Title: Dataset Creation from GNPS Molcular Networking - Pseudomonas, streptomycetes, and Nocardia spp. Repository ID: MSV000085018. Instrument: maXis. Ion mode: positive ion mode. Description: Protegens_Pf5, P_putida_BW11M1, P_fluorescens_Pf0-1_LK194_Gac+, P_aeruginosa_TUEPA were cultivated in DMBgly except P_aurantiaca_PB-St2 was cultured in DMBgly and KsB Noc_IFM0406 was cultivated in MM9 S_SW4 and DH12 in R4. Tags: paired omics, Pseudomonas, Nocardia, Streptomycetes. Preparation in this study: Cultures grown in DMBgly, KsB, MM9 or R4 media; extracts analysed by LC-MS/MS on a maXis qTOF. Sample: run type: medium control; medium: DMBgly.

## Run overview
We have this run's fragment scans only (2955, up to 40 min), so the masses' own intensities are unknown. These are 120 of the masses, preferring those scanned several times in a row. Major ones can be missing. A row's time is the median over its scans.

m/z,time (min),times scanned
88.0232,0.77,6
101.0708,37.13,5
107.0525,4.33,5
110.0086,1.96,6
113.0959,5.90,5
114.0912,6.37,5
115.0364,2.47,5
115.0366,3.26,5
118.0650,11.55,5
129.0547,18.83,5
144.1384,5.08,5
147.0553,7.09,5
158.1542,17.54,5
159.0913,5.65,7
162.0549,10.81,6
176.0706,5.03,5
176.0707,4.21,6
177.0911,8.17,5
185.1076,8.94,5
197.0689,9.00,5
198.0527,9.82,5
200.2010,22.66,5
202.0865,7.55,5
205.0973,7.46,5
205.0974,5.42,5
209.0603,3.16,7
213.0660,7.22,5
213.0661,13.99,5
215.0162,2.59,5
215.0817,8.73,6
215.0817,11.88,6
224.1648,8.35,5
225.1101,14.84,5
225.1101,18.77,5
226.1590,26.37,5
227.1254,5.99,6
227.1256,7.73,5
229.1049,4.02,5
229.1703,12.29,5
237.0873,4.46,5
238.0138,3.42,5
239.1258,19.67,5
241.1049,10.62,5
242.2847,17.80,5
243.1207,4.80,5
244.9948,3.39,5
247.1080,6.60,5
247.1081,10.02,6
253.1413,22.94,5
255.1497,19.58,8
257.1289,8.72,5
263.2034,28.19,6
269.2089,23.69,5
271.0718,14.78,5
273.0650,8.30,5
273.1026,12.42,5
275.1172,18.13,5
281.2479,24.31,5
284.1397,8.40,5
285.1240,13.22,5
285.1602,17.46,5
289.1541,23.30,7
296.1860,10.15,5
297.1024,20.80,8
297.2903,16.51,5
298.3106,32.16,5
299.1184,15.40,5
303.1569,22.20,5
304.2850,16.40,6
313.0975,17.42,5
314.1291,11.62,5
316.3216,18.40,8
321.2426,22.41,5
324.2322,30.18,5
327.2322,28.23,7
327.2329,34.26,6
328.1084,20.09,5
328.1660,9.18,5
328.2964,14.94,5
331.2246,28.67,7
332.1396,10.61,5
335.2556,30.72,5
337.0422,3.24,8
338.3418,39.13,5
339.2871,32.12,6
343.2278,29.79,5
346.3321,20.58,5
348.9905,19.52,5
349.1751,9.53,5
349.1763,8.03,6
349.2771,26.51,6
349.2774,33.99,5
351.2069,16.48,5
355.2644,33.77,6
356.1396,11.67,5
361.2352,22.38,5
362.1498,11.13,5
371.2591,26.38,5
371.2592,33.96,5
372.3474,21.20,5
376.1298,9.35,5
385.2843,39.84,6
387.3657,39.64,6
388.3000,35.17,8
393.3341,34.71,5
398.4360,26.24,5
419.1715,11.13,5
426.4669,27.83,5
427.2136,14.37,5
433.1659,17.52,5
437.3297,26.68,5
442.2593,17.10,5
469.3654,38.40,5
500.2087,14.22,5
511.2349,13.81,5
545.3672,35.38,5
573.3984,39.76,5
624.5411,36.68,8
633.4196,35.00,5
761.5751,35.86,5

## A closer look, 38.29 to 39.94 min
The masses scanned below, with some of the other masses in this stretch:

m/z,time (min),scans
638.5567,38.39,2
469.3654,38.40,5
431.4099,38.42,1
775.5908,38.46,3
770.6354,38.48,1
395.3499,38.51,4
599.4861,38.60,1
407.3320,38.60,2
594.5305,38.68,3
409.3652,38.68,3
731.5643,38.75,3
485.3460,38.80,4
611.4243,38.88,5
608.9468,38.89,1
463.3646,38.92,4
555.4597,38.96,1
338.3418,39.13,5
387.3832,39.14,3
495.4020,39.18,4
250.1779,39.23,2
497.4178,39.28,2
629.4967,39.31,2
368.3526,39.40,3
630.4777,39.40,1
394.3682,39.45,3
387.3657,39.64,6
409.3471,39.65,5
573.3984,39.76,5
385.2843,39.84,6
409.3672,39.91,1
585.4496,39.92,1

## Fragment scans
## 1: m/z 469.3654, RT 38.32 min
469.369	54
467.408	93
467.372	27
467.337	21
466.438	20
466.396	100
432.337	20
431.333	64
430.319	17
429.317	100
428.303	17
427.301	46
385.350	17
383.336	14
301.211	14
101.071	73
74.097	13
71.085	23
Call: Fragments with one fitting formula: 101.071 C4H9N2O+, 74.097 C4H12N+, 71.085 C5H11+.

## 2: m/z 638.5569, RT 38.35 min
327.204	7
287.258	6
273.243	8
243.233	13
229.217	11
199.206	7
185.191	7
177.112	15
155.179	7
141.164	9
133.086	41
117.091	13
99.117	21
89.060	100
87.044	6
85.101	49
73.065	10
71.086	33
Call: Likely formula C35H72O8 ([M+NH4]+, ion C35H76NO8+). Estimated probability 0.96. Class: Organooxygen compounds.
Peak assignments: 71.086 C5H11+; 73.065 C4H9O+; 85.101 C6H13+; 87.044 C4H7O2+; 99.117 C7H15+; 117.091 C6H13O2+; 141.164 C10H21+; 155.179 C11H23+; 185.191 C12H25O+; 199.206 C13H27O+; 229.217 C14H29O2+; 243.233 C15H31O2+; 273.243 C16H33O3+; 287.258 C17H35O3+
Structure candidates for C35H72O8 [M+NH4]+, most likely first: CCCCCCCCCCCOCCOCCOCCOCCOCCOCCOCCOCCCCCCCCCC (in silico) (13%); not listed (87%)

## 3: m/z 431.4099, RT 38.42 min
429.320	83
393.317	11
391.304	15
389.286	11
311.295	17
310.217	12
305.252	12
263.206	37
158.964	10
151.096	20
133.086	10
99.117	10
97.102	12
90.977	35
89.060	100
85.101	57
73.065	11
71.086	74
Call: Tentative composition C26H55O4+. Estimated probability 0.57.
Peak assignments: 71.086 C5H11+; 73.065 C4H9O+; 85.101 C6H13+; 97.102 C7H13+; 99.117 C7H15+

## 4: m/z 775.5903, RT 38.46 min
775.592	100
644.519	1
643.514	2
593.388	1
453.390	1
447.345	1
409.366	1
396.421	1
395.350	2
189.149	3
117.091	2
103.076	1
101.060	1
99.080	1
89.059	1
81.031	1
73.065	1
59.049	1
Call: Tentative composition C41H84NaO11+. This ion alone may not settle the call. Estimated probability 0.73.
Peak assignments: 59.049 C3H7O+; 73.065 C4H9O+; 81.031 C3H6NaO+; 99.080 C6H11O+; 101.060 C5H9O2+; 103.076 C5H11O2+; 117.091 C6H13O2+; 189.149 C10H21O3+; 395.350 C23H48NaO3+; 409.366 C24H50NaO3+; 593.388 C28H58NaO11+; 643.514 C35H72NaO8+; 775.592 precursor

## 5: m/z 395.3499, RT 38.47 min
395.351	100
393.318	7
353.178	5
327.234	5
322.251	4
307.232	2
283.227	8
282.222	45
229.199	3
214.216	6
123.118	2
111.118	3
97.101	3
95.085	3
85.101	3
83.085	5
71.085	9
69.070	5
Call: Fragments with one fitting formula: 111.118 C8H15+, 97.101 C7H13+, 85.101 C6H13+, 83.085 C6H11+, 71.085 C5H11+, 69.070 C5H9+.

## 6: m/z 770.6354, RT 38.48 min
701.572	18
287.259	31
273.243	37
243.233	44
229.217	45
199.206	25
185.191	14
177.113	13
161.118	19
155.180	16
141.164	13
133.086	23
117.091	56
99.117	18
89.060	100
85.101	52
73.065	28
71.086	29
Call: Likely formula C41H84O11 ([M+NH4]+, ion C41H88NO11+). Estimated probability 0.75.
Peak assignments: 71.086 C5H11+; 73.065 C4H9O+; 85.101 C6H13+; 99.117 C7H15+; 117.091 C6H13O2+; 141.164 C10H21+; 155.180 C11H23+; 161.118 C8H17O3+; 185.191 C12H25O+; 199.206 C13H27O+; 229.217 C14H29O2+; 243.233 C15H31O2+; 273.243 C16H33O3+; 287.259 C17H35O3+
Structure candidates for C41H84O11 [M+NH4]+, most likely first: CCCCCCCCCCCCCCCCOCCOCCOCCOCCOCCOCCOCCOCCOCCOCCOCCCCC (21%); CCCCCCCCCCCCCOCCOCCOCCOCCOCCOCCOCCOCCOCCOCCOCCCCCCCC (10%); CCCCCCCCCCCCCCCOCCOCCOCCOCCOCCOCCOCCOCCOCCOCCOCCCCCC (6%); CCCCCCCCCCCCCCCOCC(C)OCC(C)OCC(C)OCC(C)OCC(C)OCC(C)OCCOCCOCCOCCO (4%); not listed (59%)

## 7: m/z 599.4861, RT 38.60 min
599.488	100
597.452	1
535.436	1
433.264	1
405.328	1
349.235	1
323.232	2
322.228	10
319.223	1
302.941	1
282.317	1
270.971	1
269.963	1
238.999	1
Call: Likely formula C33H68O7 ([M+Na]+, ion C33H68NaO7+). Estimated probability 0.88. Class: Organooxygen compounds. This ion alone may not settle the call.

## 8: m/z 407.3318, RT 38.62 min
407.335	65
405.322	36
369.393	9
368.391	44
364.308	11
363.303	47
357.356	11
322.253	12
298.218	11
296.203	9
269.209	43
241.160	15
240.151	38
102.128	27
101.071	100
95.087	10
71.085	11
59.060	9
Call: Fragments with one fitting formula: 102.128 C6H16N+, 101.071 C4H9N2O+, 71.085 C5H11+.

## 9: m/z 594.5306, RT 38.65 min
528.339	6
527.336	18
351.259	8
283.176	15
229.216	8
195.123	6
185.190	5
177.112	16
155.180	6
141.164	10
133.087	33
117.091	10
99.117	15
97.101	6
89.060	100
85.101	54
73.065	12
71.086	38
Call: Comes out with scan 7, and the two masses fit one molecule, C33H68O7, as [M+Na]+ there and [M+NH4]+ here. That would make the ion C33H72NO7+.
Peak assignments: 71.086 C5H11+; 73.065 C4H9O+; 85.101 C6H13+; 97.101 C7H13+; 99.117 C7H15+; 117.091 C6H13O2+; 141.164 C10H21+; 155.180 C11H23+; 185.190 C12H25O+; 195.123 C8H19O5+; 229.216 C14H29O2+; 283.176 C12H27O7+
Structure candidates for C33H68O7 [M+NH4]+, most likely first: CCCCCCCCCCCOCCOCCOCCOCCOCCOCCOCCCCCCCCCC (in silico) (12%); not listed (88%)

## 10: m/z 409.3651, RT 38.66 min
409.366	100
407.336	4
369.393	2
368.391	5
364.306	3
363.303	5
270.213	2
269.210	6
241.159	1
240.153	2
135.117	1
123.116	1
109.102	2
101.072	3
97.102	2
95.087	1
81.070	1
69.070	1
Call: Fragments with one fitting formula: 135.117 C10H15+, 109.102 C8H13+, 101.072 C4H9N2O+, 97.102 C7H13+, 81.070 C6H9+, 69.070 C5H9+.

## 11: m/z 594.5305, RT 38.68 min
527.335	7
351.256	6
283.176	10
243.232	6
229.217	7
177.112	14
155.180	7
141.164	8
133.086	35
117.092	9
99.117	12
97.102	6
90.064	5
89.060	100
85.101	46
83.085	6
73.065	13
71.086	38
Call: Appears at about the same time as scan 7, and the two masses fit one molecule, C33H68O7, as [M+Na]+ there and [M+NH4]+ here. So this ion is probably C33H72NO7+.
Peak assignments: 71.086 C5H11+; 73.065 C4H9O+; 83.085 C6H11+; 85.101 C6H13+; 97.102 C7H13+; 99.117 C7H15+; 117.092 C6H13O2+; 141.164 C10H21+; 155.180 C11H23+; 229.217 C14H29O2+; 243.232 C15H31O2+; 283.176 C12H27O7+
Structure candidates for C33H68O7 [M+NH4]+, most likely first: CCCCCCCCCCCOCCOCCOCCOCCOCCOCCOCCCCCCCCCC (in silico) (12%); not listed (88%)

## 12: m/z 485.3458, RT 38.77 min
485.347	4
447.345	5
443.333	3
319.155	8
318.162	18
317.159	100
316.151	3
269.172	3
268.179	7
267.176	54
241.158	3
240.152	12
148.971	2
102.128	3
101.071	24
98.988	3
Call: Likely formula C26H54O2S2 ([M+Na]+, ion C26H54NaO2S2+). Estimated probability 0.80.
Peak assignments: 267.176 C14H28NaOS+; 317.159 C14H30NaO2S2+; 485.347 precursor
Structure candidates for C26H54O2S2 [M+Na]+, most likely first: CCCCCCCCCCCCS(=O)CCS(=O)CCCCCCCCCCCC (in silico) (16%); not listed (84%)

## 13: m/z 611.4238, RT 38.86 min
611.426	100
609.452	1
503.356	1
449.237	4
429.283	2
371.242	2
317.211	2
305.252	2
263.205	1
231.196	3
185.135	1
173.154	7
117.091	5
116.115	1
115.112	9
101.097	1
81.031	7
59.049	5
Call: Fragments with one fitting formula: 173.154 C10H21O2+, 117.091 C6H13O2+, 115.112 C7H15O+, 101.097 C6H13O+, 59.049 C3H7O+.

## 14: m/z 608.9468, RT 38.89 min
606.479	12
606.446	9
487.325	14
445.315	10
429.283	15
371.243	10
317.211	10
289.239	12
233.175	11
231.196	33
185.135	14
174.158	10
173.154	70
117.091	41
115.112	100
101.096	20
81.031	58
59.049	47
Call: Fragments with one fitting formula: 173.154 C10H21O2+, 115.112 C7H15O+, 101.096 C6H13O+, 59.049 C3H7O+.

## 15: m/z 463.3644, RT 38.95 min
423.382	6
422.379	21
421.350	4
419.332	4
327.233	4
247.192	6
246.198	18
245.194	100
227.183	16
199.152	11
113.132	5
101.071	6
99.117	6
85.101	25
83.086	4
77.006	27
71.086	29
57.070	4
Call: Fragments with one fitting formula: 101.071 C4H9N2O+, 99.117 C7H15+, 85.101 C6H13+, 71.086 C5H11+.

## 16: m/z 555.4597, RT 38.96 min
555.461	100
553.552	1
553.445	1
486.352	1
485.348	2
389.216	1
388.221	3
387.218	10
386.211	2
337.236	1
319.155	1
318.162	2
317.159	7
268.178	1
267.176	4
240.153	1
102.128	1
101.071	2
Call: Fragments with one fitting formula: 102.128 C6H16N+, 101.071 C4H9N2O+.

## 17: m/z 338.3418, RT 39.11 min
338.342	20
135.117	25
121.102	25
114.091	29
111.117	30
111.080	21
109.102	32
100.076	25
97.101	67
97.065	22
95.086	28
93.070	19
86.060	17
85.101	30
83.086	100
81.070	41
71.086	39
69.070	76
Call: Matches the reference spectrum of FA 22:1 amide: C22H43NO, ion [M+H]+.
Peak assignments: 69.070 C5H9+; 71.086 C5H11+; 81.070 C6H9+; 83.086 C6H11+; 85.101 C6H13+; 86.060 C4H8NO+; 93.070 C7H9+; 95.086 C7H11+; 97.065 C6H9O+; 97.101 C7H13+; 100.076 C5H10NO+; 109.102 C8H13+; 111.080 C7H11O+; 111.117 C8H15+; 114.091 C6H12NO+; 121.102 C9H13+; 135.117 C10H15+; 338.342 precursor

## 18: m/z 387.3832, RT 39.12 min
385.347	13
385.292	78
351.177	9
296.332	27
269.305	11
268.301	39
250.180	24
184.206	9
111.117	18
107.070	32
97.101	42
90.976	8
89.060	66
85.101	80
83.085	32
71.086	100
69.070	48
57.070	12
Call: Likely formula C24H50O3 ([M+H]+, ion C24H51O3+). Estimated probability 0.98.
Peak assignments: 57.070 C4H9+; 69.070 C5H9+; 71.086 C5H11+; 83.085 C6H11+; 85.101 C6H13+; 97.101 C7H13+; 107.070 C4H11O3+; 111.117 C8H15+

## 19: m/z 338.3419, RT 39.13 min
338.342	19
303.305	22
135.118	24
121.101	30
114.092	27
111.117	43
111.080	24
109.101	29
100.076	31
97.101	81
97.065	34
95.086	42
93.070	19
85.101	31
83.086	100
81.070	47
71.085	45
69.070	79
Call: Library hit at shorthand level: FA 22:1 amide | C22H43NO | [M+H]+.
Peak assignments: 69.070 C5H9+; 71.085 C5H11+; 81.070 C6H9+; 83.086 C6H11+; 85.101 C6H13+; 93.070 C7H9+; 95.086 C7H11+; 97.065 C6H9O+; 97.101 C7H13+; 100.076 C5H10NO+; 109.101 C8H13+; 111.080 C7H11O+; 111.117 C8H15+; 114.092 C6H12NO+; 121.101 C9H13+; 135.118 C10H15+; 303.305 C22H39+; 338.342 precursor

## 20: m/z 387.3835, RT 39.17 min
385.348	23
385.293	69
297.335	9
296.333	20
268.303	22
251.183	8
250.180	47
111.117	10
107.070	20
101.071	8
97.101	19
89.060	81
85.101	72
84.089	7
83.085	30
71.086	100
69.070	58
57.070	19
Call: Likely formula C24H50O3 ([M+H]+, ion C24H51O3+). Estimated probability 0.98.
Peak assignments: 57.070 C4H9+; 69.070 C5H9+; 71.086 C5H11+; 83.085 C6H11+; 85.101 C6H13+; 97.101 C7H13+; 107.070 C4H11O3+; 111.117 C8H15+

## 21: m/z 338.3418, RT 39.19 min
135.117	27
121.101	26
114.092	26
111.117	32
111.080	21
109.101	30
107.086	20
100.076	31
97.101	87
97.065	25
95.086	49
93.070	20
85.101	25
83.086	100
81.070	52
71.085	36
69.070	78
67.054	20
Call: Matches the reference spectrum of FA 22:1 amide: C22H43NO, ion [M+H]+.
Peak assignments: 67.054 C5H7+; 69.070 C5H9+; 71.085 C5H11+; 81.070 C6H9+; 83.086 C6H11+; 85.101 C6H13+; 93.070 C7H9+; 95.086 C7H11+; 97.065 C6H9O+; 97.101 C7H13+; 100.076 C5H10NO+; 107.086 C8H11+; 109.101 C8H13+; 111.080 C7H11O+; 111.117 C8H15+; 114.092 C6H12NO+; 121.101 C9H13+; 135.117 C10H15+

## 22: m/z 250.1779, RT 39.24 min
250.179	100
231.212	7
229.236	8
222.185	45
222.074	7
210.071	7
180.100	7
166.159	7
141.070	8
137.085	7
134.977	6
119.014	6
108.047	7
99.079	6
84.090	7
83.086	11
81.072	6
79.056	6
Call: Ion formula C13H25NNaO2+; adduct and structure open. This ion alone may not settle the call.

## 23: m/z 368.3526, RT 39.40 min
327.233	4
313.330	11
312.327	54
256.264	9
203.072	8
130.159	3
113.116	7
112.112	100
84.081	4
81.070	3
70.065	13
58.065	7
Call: Likely formula C23H45NO2 ([M+H]+, ion C23H46NO2+). Estimated probability 0.99.
Peak assignments: 58.065 C3H8N+; 70.065 C4H8N+; 84.081 C5H10N+; 112.112 C7H14N+; 256.264 C16H34NO+; 312.327 C20H42NO+

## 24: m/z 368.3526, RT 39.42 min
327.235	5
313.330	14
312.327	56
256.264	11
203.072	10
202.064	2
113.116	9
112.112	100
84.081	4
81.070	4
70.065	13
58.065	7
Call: Likely formula C23H45NO2 ([M+H]+, ion C23H46NO2+). Estimated probability 0.99.
Peak assignments: 58.065 C3H8N+; 70.065 C4H8N+; 112.112 C7H14N+; 256.264 C16H34NO+; 312.327 C20H42NO+

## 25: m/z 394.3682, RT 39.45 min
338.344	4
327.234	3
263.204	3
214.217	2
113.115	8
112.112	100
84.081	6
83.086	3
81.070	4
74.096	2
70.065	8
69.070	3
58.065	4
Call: Likely formula C25H47NO2 ([M+H]+, ion C25H48NO2+). Estimated probability 0.99.
Peak assignments: 58.065 C3H8N+; 70.065 C4H8N+; 84.081 C5H10N+; 112.112 C7H14N+

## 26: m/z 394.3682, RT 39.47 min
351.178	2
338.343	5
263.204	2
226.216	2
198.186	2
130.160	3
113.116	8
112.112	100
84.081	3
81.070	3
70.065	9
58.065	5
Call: Likely formula C25H47NO2 ([M+H]+, ion C25H48NO2+). Estimated probability 0.99.
Peak assignments: 58.065 C3H8N+; 70.065 C4H8N+; 112.112 C7H14N+; 338.343 C22H44NO+

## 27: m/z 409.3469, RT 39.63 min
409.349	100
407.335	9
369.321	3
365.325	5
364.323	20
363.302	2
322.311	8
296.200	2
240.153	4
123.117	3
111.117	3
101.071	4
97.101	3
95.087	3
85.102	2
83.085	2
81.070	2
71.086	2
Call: Tentative composition C24H50NaOS+. This ion alone may not settle the call.

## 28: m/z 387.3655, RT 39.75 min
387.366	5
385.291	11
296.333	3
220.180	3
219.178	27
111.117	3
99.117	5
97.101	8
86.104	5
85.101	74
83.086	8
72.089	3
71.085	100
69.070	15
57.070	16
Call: Likely formula C24H50OS ([M+H]+, ion C24H51OS+). Estimated probability 0.83.
Peak assignments: 57.070 C4H9+; 69.070 C5H9+; 71.085 C5H11+; 83.086 C6H11+; 85.101 C6H13+; 97.101 C7H13+; 99.117 C7H15+; 219.178 C12H27OS+; 387.366 precursor
Structure candidates for C24H50OS [M+H]+, most likely first: 1-dodecylsulfinyldodecane, CCCCCCCCCCCCS(=O)CCCCCCCCCCCC (30%); 5-dodecan-5-ylsulfinyldodecane, CCCCCCCC(CCCC)S(=O)C(CCCC)CCCCCCC (6%); not listed (64%)

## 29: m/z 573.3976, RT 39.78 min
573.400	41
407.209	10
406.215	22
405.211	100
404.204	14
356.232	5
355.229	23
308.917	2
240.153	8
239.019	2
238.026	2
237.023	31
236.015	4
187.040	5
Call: Tentative composition C30H62NaO4S2+. Estimated probability 0.63.
Peak assignments: 355.229 C18H36NaO3S+; 405.211 C18H38NaO4S2+; 573.400 precursor

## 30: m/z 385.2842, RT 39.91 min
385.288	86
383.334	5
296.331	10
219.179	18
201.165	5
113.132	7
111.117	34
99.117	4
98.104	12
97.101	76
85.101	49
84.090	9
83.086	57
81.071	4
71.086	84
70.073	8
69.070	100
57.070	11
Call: Fragments with one fitting formula: 113.132 C8H17+, 111.117 C8H15+, 97.101 C7H13+, 85.101 C6H13+, 83.086 C6H11+, 71.086 C5H11+, 69.070 C5H9+, 57.070 C4H9+.

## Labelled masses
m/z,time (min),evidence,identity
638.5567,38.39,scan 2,probably C35H72O8 [M+NH4]+
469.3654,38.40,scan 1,no label
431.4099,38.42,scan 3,tentatively C26H55O4+
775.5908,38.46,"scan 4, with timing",probably [M+Na]+ of the molecule that gives 770.6354 (C41H84O11)
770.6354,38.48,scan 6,probably C41H84O11 [M+NH4]+
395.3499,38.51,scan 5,no label
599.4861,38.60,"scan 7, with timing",probably [M+Na]+ of the molecule that gives 594.5305 (C33H68O7)
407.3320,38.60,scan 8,no label
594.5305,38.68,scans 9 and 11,probably C33H68O7 [M+NH4]+
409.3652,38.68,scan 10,no label
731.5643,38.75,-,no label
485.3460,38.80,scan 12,probably C26H54O2S2 [M+Na]+
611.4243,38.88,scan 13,no label
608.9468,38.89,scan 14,no label
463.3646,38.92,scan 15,no label
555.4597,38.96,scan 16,no label
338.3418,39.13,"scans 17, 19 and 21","putatively FA 22:1 amide, C22H43NO [M+H]+, usually a lab contaminant"
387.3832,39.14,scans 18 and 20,probably C24H50O3 [M+H]+
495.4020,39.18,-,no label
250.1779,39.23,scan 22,probably C13H25NNaO2+
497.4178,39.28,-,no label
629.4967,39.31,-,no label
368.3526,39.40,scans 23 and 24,probably C23H45NO2 [M+H]+
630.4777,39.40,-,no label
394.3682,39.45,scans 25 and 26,probably C25H47NO2 [M+H]+
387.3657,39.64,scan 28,probably C24H50OS [M+H]+
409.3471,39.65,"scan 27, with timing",probably [M+Na]+ of the molecule that gives 387.3657 (C24H50OS)
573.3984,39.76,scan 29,tentatively C30H62NaO4S2+
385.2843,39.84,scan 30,no label
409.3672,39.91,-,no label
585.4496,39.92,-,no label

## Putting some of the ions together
- At 38.48 min, 2 masses probably come from one molecule, C41H84O11: 770.6354 [M+NH4]+ and 775.5908 [M+Na]+.
- At 38.68 min, 2 masses probably come from one molecule, C33H68O7: 594.5305 [M+NH4]+ and 599.4861 [M+Na]+.
- At 39.64 min, 2 masses probably come from one molecule, C24H50OS: 387.3657 [M+H]+ and 409.3471 [M+Na]+.